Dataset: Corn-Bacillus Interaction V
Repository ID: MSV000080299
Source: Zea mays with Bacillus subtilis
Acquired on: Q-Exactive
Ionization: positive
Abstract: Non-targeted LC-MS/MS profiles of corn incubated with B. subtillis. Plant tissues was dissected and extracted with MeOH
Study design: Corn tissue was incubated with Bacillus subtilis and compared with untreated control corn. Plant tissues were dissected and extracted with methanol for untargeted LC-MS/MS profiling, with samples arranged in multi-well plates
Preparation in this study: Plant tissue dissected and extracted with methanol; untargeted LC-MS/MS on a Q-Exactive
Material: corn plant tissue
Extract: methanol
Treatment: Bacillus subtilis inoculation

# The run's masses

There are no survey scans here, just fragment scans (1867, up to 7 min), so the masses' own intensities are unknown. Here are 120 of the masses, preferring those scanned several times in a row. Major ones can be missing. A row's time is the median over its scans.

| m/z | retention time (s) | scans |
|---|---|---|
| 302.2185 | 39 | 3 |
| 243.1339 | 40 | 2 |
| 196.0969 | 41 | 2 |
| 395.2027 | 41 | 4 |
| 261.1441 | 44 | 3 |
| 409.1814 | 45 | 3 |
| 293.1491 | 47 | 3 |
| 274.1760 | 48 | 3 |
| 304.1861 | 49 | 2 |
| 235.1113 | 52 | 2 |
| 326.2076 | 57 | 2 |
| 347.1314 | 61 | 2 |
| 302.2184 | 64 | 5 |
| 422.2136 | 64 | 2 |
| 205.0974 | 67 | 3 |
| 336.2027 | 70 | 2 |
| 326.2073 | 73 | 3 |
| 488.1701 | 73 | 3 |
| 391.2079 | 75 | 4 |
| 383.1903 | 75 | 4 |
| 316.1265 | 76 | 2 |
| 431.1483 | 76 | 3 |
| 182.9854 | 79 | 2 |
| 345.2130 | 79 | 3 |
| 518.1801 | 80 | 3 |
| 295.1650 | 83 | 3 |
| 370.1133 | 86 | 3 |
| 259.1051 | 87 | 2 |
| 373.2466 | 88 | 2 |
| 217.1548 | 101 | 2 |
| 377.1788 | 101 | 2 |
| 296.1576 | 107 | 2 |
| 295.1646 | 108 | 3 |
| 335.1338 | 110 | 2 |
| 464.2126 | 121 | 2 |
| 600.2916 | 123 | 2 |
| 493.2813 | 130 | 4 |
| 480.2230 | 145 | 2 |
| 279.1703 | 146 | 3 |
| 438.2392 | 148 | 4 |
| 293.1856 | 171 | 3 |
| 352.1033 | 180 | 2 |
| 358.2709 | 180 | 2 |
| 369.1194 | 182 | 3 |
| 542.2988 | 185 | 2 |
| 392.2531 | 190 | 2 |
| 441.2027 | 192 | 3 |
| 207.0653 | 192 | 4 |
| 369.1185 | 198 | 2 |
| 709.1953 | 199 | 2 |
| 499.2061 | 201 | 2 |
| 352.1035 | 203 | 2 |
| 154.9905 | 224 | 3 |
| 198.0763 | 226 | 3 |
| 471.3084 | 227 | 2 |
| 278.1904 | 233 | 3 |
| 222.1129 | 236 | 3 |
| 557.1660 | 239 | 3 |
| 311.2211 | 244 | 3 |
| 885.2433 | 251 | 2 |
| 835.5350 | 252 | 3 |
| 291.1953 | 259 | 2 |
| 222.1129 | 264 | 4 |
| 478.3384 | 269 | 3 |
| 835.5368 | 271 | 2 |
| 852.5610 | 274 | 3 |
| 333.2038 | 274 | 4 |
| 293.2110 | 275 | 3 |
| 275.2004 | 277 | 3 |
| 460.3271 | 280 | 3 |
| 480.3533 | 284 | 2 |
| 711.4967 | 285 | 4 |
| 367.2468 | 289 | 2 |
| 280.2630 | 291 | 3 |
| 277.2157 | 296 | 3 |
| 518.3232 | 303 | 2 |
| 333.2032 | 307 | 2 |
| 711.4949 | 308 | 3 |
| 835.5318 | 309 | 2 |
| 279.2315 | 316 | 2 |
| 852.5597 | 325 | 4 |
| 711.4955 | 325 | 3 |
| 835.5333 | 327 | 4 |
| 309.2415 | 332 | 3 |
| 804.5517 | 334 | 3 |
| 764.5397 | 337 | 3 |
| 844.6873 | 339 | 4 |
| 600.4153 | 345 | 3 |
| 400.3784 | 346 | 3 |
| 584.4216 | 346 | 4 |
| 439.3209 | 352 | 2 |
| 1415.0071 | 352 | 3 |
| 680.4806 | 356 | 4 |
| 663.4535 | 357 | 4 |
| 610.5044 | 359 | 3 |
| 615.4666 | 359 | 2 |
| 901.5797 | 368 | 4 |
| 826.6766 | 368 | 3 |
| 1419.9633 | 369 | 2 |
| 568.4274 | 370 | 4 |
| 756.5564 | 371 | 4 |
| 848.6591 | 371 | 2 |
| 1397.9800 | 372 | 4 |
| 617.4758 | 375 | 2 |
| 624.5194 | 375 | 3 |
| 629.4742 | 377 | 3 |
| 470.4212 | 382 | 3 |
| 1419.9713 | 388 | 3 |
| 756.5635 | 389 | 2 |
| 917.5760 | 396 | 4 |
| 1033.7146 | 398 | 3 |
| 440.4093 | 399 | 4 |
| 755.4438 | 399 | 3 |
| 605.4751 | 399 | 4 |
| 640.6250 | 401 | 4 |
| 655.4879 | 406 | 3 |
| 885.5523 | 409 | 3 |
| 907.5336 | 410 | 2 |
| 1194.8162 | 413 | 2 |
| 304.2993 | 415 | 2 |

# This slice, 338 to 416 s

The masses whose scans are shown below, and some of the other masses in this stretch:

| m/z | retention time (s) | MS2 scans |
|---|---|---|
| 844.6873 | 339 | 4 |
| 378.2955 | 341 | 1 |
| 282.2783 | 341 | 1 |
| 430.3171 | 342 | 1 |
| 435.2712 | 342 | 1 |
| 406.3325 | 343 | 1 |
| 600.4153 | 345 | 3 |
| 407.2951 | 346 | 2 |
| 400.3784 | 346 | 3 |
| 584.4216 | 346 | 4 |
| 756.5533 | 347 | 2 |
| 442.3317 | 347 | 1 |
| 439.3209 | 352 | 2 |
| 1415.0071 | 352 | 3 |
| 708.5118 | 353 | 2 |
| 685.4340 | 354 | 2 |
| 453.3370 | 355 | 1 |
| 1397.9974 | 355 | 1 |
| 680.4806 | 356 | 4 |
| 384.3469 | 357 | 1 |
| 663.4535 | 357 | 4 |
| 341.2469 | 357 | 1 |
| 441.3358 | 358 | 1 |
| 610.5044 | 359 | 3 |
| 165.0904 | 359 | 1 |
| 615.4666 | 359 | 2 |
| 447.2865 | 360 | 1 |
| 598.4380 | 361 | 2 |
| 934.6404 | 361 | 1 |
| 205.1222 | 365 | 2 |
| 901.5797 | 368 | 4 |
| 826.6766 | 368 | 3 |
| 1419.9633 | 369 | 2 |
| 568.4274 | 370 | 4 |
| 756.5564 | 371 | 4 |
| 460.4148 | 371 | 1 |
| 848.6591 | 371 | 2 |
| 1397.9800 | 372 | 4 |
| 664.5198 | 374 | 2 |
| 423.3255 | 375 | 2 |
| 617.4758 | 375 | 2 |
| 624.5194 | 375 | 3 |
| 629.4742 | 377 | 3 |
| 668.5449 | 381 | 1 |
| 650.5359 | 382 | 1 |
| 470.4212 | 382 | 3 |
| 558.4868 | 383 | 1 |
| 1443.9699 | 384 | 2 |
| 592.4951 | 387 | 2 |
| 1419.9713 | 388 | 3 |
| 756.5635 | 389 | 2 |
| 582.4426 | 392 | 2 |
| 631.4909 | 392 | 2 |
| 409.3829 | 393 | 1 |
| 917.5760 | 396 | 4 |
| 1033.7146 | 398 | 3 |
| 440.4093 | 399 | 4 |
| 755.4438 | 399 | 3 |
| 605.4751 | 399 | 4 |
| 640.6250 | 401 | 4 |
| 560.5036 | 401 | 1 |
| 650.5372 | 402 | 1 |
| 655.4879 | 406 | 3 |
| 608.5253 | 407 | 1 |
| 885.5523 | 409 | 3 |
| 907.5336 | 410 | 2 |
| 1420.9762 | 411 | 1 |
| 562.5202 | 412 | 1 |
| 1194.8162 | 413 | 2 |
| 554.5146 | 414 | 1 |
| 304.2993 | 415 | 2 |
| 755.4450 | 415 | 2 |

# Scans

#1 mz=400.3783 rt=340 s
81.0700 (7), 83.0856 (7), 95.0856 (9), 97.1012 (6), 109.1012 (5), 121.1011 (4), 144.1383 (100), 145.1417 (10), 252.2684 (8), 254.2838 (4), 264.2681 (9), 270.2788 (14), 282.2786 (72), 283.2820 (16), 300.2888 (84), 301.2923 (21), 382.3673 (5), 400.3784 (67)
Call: Likely formula C24H49NO3 ([M+H]+, ion C24H50NO3+).

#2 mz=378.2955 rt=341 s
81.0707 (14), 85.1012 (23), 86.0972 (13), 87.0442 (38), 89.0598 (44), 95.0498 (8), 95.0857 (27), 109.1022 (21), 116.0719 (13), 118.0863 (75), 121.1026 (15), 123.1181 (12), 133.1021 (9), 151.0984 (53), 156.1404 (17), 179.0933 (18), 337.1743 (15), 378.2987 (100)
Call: Tentatively N-Palmitoyl valine, CCCCCCCCCCCCCCCC(=O)NC(C(=O)O)C(C)C or a related isomer (C21H41NO3, [M+Na]+). Another ion of the same compound would help confirm this.

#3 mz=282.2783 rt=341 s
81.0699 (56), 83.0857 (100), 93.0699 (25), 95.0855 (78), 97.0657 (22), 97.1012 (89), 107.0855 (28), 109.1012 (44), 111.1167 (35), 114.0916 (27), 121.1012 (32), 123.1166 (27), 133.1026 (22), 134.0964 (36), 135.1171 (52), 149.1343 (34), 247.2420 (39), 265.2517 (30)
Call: Level 3: C18H35NO | [M+H]+ | FA 18:1 amide or isomer.

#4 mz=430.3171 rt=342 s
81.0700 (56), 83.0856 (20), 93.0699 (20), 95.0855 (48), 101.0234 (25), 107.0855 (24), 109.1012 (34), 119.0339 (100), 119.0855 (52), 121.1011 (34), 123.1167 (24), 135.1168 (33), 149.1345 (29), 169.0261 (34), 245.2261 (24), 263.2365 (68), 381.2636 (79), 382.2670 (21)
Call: Likely formula C23H40O6 ([M+NH4]+, ion C23H44NO6+). Class: Fatty Acyls.
Possible structures for C23H40O6 [M+NH4]+ (probability): COC(=O)CCCCCCCC=CCCCCCCCCOC(=O)CCC(=O)O (in silico), p=0.12; CCCCCC(OC(=O)CCCC(=O)O)C(O)CC=CCCCCCCCC=O, p=0.05; not listed, p=0.83

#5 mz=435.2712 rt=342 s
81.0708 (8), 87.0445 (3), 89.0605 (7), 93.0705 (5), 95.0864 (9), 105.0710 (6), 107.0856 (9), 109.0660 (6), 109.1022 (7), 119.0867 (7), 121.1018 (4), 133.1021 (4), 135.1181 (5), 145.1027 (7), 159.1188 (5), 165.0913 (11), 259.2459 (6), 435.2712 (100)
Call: Appears at about the same time as scan 4, and together they fit one molecule, C23H40O6, as [M+NH4]+ there and [M+Na]+ here. That would make the ion C23H40NaO6+.

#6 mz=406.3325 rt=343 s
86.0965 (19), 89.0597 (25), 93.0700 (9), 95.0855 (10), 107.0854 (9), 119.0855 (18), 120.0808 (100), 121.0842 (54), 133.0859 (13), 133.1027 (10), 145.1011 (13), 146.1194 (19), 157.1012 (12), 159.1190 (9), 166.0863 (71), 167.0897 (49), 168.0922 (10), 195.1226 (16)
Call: Best ion formula, uncertain: C25H44NO3+.
Possible structures for C25H43NO3 [M+H]+ (probability): Minaxolone, CCOC1CC2(C)C(CCC3C4CCC(C(C)=O)C4(C)CC(N(C)C)C32)CC1O, p=0.25; not listed, p=0.75

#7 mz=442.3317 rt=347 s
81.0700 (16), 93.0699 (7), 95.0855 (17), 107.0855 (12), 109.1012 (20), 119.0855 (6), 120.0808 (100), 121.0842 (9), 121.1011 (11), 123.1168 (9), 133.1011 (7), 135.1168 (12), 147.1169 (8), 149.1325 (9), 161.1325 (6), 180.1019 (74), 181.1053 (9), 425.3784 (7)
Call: Likely formula C28H43NO3 ([M+H]+, ion C28H44NO3+).

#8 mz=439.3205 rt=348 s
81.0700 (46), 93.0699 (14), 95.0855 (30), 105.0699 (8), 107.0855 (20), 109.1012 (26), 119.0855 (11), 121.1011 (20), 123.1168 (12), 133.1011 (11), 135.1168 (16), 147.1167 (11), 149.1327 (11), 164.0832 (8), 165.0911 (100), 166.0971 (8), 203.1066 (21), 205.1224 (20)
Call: Ion formula C29H43O3+; adduct and structure open.
Possible structures (probability): CC(=CCCC(C)=CCCC1(C)CCc2c(C)c(O)c(C)c(C)c2O1)CCC=C(CO)CO as [M+H-H2O]+, p=0.15; CC(=CCCC(C)=CCCC1(C)CCc2c(C)c(O)c(C)c(C)c2O1)CCC=C1COC1 as [M+H]+, p=0.04; CC(=CCCC(C)=CCCC(C)(O)CCc1c(C)c(O)c(C)c(C)c1O)CCC=C1COC1 as [M+H-H2O]+, p=0.04; not listed, p=0.77

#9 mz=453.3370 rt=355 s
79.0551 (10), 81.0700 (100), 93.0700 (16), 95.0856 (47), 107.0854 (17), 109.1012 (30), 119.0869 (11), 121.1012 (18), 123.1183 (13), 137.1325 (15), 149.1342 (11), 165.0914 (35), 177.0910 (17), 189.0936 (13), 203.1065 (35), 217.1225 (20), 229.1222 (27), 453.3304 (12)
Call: Best ion formula, uncertain: C30H45O3+.

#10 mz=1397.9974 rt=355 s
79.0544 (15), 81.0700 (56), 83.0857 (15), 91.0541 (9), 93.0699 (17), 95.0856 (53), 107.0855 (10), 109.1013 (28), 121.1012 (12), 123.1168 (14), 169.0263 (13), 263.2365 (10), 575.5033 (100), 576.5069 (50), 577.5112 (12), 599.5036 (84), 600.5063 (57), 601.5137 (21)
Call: Low-mass fragments fit 109.1013 C8H13+, 95.0856 C7H11+, 93.0699 C7H9+, 83.0857 C6H11+, 81.0700 C6H9+. No formula scored well. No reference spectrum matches.

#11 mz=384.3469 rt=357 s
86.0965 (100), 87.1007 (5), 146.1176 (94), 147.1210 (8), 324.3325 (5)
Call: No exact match. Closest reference: Leu-C16:0, CCCCCCCCCCCCCCCC(=O)NC(CC(C)C)C(=O)O ([M+H]+ 370.3316), shifted by +14.0157 (+CH2). Formula C23H45NO3, [M+H]+. Suggests one more CH2 (methylated form or homolog).

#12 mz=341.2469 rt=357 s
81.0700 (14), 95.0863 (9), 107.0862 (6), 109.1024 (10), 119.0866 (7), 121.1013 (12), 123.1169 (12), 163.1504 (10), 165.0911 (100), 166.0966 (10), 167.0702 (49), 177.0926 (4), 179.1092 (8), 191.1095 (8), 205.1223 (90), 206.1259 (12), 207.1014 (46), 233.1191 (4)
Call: Ion formula C23H33O2+; adduct and structure open. A better scan would help confirm this.
Possible structures for C23H32O2 [M+H]+ (probability): C#CC1(C(C)=O)CCC2C3CCC4CC(=O)CCC4(C)C3CCC21C, p=0.04; Medrogestone, CC(=O)C1(C)CCC2C3C=C(C)C4=CC(=O)CCC4(C)C3CCC21C, p=0.04; Dimethisterone, CC#CC1(O)CCC2C3CC(C)C4=CC(=O)CCC4(C)C3CCC21C, p=0.04; C=C1CC2C3CCC(C(C)=O)C3(C)CCC2C2(C)C1=CC(=O)CC2C, p=0.03; not listed, p=0.85

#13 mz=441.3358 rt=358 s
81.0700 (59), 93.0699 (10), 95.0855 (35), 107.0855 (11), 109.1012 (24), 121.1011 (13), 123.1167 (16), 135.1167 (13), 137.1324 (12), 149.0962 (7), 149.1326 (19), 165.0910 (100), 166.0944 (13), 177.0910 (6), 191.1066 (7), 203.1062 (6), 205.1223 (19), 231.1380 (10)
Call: Likely formula C29H44O3 ([M+H]+, ion C29H45O3+).
Possible structures for C29H44O3 [M+H]+ (probability): Vatiquinone, CC(C)=CCCC(C)=CCCC(C)=CCCC(C)(O)CCC1=C(C)C(=O)C(C)=C(C)C1=O, p=0.41; 13'-hydroxy-alpha-tocotrienol, CC(=CCCC(C)=CCCC(C)=CCCC1(C)CCc2c(C)c(O)c(C)c(C)c2O1)CO, p=0.13; CC(C)=CCCC(C)=CCCC(C)=CCCC1(C)CCc2c(CO)c(O)c(C)c(C)c2O1, p=0.06; not listed, p=0.40

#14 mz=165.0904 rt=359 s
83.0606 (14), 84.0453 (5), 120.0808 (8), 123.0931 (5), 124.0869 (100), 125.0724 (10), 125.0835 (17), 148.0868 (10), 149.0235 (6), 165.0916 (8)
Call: Low-mass fragments fit 148.0868 C8H10N3+, 124.0869 C6H10N3+, 120.0808 C8H10N+. No formula scored well. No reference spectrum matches.

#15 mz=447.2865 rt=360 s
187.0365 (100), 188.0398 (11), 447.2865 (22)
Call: Likely formula C28H40O3 ([M+Na]+, ion C28H40NaO3+).

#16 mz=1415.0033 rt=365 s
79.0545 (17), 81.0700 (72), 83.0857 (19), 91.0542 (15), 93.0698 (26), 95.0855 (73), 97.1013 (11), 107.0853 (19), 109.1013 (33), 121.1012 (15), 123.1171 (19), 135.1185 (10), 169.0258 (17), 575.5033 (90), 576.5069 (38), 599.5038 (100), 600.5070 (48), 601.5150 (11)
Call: Low-mass fragments fit 123.1171 C9H15+, 109.1013 C8H13+, 95.0855 C7H11+, 93.0698 C7H9+, 81.0700 C6H9+. No formula scored well. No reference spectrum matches.

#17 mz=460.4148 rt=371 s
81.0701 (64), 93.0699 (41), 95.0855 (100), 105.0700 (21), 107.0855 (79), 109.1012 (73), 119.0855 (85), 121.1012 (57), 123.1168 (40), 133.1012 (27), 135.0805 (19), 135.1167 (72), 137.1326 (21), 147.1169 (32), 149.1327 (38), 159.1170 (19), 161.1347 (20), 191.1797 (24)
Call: Likely formula C30H50O2 ([M+NH4]+, ion C30H54NO2+). Class: Prenol lipids.
Possible structures for C30H50O2 [M+NH4]+ (probability): diepoxysqualene, CC(=CCCC=C(C)CCC=C(C)CCC1OC1(C)C)CCC=C(C)CCC1OC1(C)C, p=0.20; CC(=CCCC=C(C)CCC1OC1(C)C)CCC=C(C)CCC=C(C)CCC1OC1(C)C, p=0.03; not listed, p=0.77

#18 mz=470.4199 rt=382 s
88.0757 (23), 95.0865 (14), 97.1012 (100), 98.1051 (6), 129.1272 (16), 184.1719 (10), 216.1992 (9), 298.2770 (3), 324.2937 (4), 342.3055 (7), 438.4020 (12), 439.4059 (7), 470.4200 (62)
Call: Low-mass fragments fit 97.1012 C7H13+, 88.0757 C4H10NO+. Formula candidates: C28H56NO4+, score 0.67. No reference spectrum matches.

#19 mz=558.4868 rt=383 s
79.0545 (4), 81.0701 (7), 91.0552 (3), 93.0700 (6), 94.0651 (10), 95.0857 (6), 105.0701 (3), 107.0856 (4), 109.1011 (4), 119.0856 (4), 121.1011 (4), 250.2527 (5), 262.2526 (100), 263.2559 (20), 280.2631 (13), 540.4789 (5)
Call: Likely formula C36H63NO3 ([M+H]+, ion C36H64NO3+).

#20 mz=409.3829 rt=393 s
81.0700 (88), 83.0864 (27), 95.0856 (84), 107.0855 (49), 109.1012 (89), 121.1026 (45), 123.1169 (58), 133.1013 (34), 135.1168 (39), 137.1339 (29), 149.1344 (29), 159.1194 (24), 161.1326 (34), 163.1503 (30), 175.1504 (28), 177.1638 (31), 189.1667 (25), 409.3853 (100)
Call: Ion formula C30H49+; adduct and structure open. A better scan would help confirm this.

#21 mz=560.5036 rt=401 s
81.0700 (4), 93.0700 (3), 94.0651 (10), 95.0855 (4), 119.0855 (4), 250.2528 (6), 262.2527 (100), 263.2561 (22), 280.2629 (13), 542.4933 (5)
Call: Likely formula C36H65NO3 ([M+H]+, ion C36H66NO3+).

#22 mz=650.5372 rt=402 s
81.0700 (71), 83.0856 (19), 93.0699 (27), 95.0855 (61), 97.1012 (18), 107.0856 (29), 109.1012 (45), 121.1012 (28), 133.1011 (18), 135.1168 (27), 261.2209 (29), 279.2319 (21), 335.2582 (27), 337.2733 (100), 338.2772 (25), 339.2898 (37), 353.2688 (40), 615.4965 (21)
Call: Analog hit: DG 36:5 | [M+NH4]+ | delta +18.0106 | +H2O. That gives C39H72NO6+. The link is tentative.

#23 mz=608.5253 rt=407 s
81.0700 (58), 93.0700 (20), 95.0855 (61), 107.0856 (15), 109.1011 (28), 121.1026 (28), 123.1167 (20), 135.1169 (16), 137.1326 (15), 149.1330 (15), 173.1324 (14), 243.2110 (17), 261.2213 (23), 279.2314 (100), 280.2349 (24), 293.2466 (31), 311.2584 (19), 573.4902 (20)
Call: Likely formula C37H66O5 ([M+NH4]+, ion C37H70NO5+).

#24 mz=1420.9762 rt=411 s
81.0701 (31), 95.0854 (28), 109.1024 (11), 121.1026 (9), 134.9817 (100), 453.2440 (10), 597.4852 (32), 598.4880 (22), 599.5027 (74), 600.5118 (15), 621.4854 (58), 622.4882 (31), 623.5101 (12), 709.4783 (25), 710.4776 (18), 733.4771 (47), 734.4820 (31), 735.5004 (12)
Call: Low-mass fragments fit 95.0854 C7H11+, 81.0701 C6H9+. No formula scored well. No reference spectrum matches.

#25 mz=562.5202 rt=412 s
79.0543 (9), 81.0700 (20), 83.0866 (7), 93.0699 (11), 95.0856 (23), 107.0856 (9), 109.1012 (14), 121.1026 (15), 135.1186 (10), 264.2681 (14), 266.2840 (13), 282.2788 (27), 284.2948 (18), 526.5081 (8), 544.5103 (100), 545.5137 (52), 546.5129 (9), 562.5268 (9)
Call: [M+H]+ of Cer 36:3;O2, C36H67NO3.

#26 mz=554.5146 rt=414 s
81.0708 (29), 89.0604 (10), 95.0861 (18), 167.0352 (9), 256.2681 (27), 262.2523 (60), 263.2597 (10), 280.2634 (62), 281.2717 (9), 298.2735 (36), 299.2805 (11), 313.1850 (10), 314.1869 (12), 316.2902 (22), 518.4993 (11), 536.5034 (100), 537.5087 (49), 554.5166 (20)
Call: Likely formula C34H67NO4 ([M+H]+, ion C34H68NO4+).

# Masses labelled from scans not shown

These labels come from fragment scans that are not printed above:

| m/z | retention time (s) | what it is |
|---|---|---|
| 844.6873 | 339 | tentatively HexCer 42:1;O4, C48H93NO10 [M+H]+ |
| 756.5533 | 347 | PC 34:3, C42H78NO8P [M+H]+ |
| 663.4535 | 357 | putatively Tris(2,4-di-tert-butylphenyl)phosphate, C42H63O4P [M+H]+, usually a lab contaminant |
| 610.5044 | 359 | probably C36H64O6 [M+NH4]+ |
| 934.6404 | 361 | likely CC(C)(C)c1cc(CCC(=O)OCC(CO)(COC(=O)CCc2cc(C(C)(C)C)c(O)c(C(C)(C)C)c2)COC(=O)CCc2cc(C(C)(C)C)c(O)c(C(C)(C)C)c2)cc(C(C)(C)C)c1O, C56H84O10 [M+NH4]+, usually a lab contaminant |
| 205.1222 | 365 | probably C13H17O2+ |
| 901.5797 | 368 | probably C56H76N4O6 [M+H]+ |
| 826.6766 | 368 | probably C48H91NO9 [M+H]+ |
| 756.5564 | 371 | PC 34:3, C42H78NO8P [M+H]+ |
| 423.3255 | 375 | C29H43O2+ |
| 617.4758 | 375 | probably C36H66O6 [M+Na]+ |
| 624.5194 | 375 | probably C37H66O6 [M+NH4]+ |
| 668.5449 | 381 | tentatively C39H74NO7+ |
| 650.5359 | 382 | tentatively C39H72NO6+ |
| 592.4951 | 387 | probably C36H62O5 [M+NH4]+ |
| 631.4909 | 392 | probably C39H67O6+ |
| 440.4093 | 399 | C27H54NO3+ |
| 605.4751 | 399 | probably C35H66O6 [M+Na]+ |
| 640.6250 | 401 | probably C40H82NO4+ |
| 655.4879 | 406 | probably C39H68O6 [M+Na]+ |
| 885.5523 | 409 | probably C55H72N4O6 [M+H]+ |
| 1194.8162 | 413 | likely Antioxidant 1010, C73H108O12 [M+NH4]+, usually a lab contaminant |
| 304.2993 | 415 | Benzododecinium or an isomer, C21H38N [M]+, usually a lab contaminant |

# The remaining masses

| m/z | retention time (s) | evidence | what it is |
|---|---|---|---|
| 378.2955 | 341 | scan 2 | tentatively N-Palmitoyl valine or an isomer, C21H41NO3 [M+Na]+ |
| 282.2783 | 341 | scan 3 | tentatively FA 18:1 amide or an isomer, C18H35NO [M+H]+, usually a lab contaminant |
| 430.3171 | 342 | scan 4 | probably C23H40O6 [M+NH4]+ |
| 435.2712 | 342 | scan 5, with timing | probably [M+Na]+ of the molecule that gives 430.3171 (C23H40O6) |
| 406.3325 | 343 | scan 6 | tentatively C25H44NO3+ |
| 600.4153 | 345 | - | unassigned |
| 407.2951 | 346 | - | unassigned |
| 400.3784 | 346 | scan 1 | probably C24H49NO3 [M+H]+ |
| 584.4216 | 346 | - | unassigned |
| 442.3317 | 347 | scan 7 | probably C28H43NO3 [M+H]+ |
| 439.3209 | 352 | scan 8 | C29H43O3+ |
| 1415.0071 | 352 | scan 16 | unassigned |
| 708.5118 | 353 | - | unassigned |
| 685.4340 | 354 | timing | probably [M+Na]+ of the molecule that gives 663.4535 (putatively Tris(2,4-di-tert-butylphenyl)phosphate), usually a lab contaminant |
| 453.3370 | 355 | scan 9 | tentatively C30H45O3+ |
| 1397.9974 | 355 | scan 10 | unassigned |
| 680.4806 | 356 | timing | probably [M+NH4]+ of the molecule that gives 663.4535 (putatively Tris(2,4-di-tert-butylphenyl)phosphate), usually a lab contaminant |
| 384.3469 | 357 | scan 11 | probably C23H45NO3 [M+H]+ |
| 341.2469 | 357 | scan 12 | probably C23H33O2+ |
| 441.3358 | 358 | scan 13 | probably C29H44O3 [M+H]+ |
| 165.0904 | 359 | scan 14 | unassigned |
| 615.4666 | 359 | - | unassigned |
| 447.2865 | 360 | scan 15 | probably C28H40O3 [M+Na]+ |
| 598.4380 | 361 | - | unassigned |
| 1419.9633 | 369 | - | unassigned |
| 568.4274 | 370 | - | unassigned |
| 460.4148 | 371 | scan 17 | probably C30H50O2 [M+NH4]+ |
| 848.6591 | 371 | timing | probably [M+Na]+ of the molecule that gives 826.6766 (C48H91NO9) |
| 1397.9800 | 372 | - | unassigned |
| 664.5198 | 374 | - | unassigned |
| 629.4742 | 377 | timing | probably [M+Na]+ of the molecule that gives 624.5194 (C37H66O6) |
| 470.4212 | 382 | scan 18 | unassigned |
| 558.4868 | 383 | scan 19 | probably C36H63NO3 [M+H]+ |
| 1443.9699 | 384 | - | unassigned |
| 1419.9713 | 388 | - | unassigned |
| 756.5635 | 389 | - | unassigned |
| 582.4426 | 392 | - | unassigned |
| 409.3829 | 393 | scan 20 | probably C30H49+ |
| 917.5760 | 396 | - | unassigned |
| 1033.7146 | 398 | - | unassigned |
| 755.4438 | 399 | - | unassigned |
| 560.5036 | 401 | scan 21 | probably C36H65NO3 [M+H]+ |
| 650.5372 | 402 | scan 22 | C39H72NO6+ |
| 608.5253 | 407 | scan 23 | probably C37H66O5 [M+NH4]+ |
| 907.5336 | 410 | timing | probably [M+Na]+ of the molecule that gives 885.5523 (C55H72N4O6) |
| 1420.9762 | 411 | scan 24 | unassigned |
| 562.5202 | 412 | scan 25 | Cer 36:3;O2, C36H67NO3 [M+H]+ |
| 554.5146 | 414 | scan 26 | probably C34H67NO4 [M+H]+ |
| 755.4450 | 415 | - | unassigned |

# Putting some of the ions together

- At 342 s, 2 masses probably come from one molecule, C23H40O6: 430.3171 [M+NH4]+ and 435.2712 [M+Na]+.
- At 357 s, 3 masses probably come from one molecule, putatively Tris(2,4-di-tert-butylphenyl)phosphate (C42H63O4P), usually a lab contaminant: 663.4535 [M+H]+, 685.4340 [M+Na]+ and 680.4806 [M+NH4]+.
- At 368 s, 2 masses probably come from one molecule, C48H91NO9: 826.6766 [M+H]+ and 848.6591 [M+Na]+.
- At 375 s, 2 masses probably come from one molecule, C37H66O6: 624.5194 [M+NH4]+ and 629.4742 [M+Na]+.
- At 409 s, 2 masses probably come from one molecule, C55H72N4O6: 885.5523 [M+H]+ and 907.5336 [M+Na]+.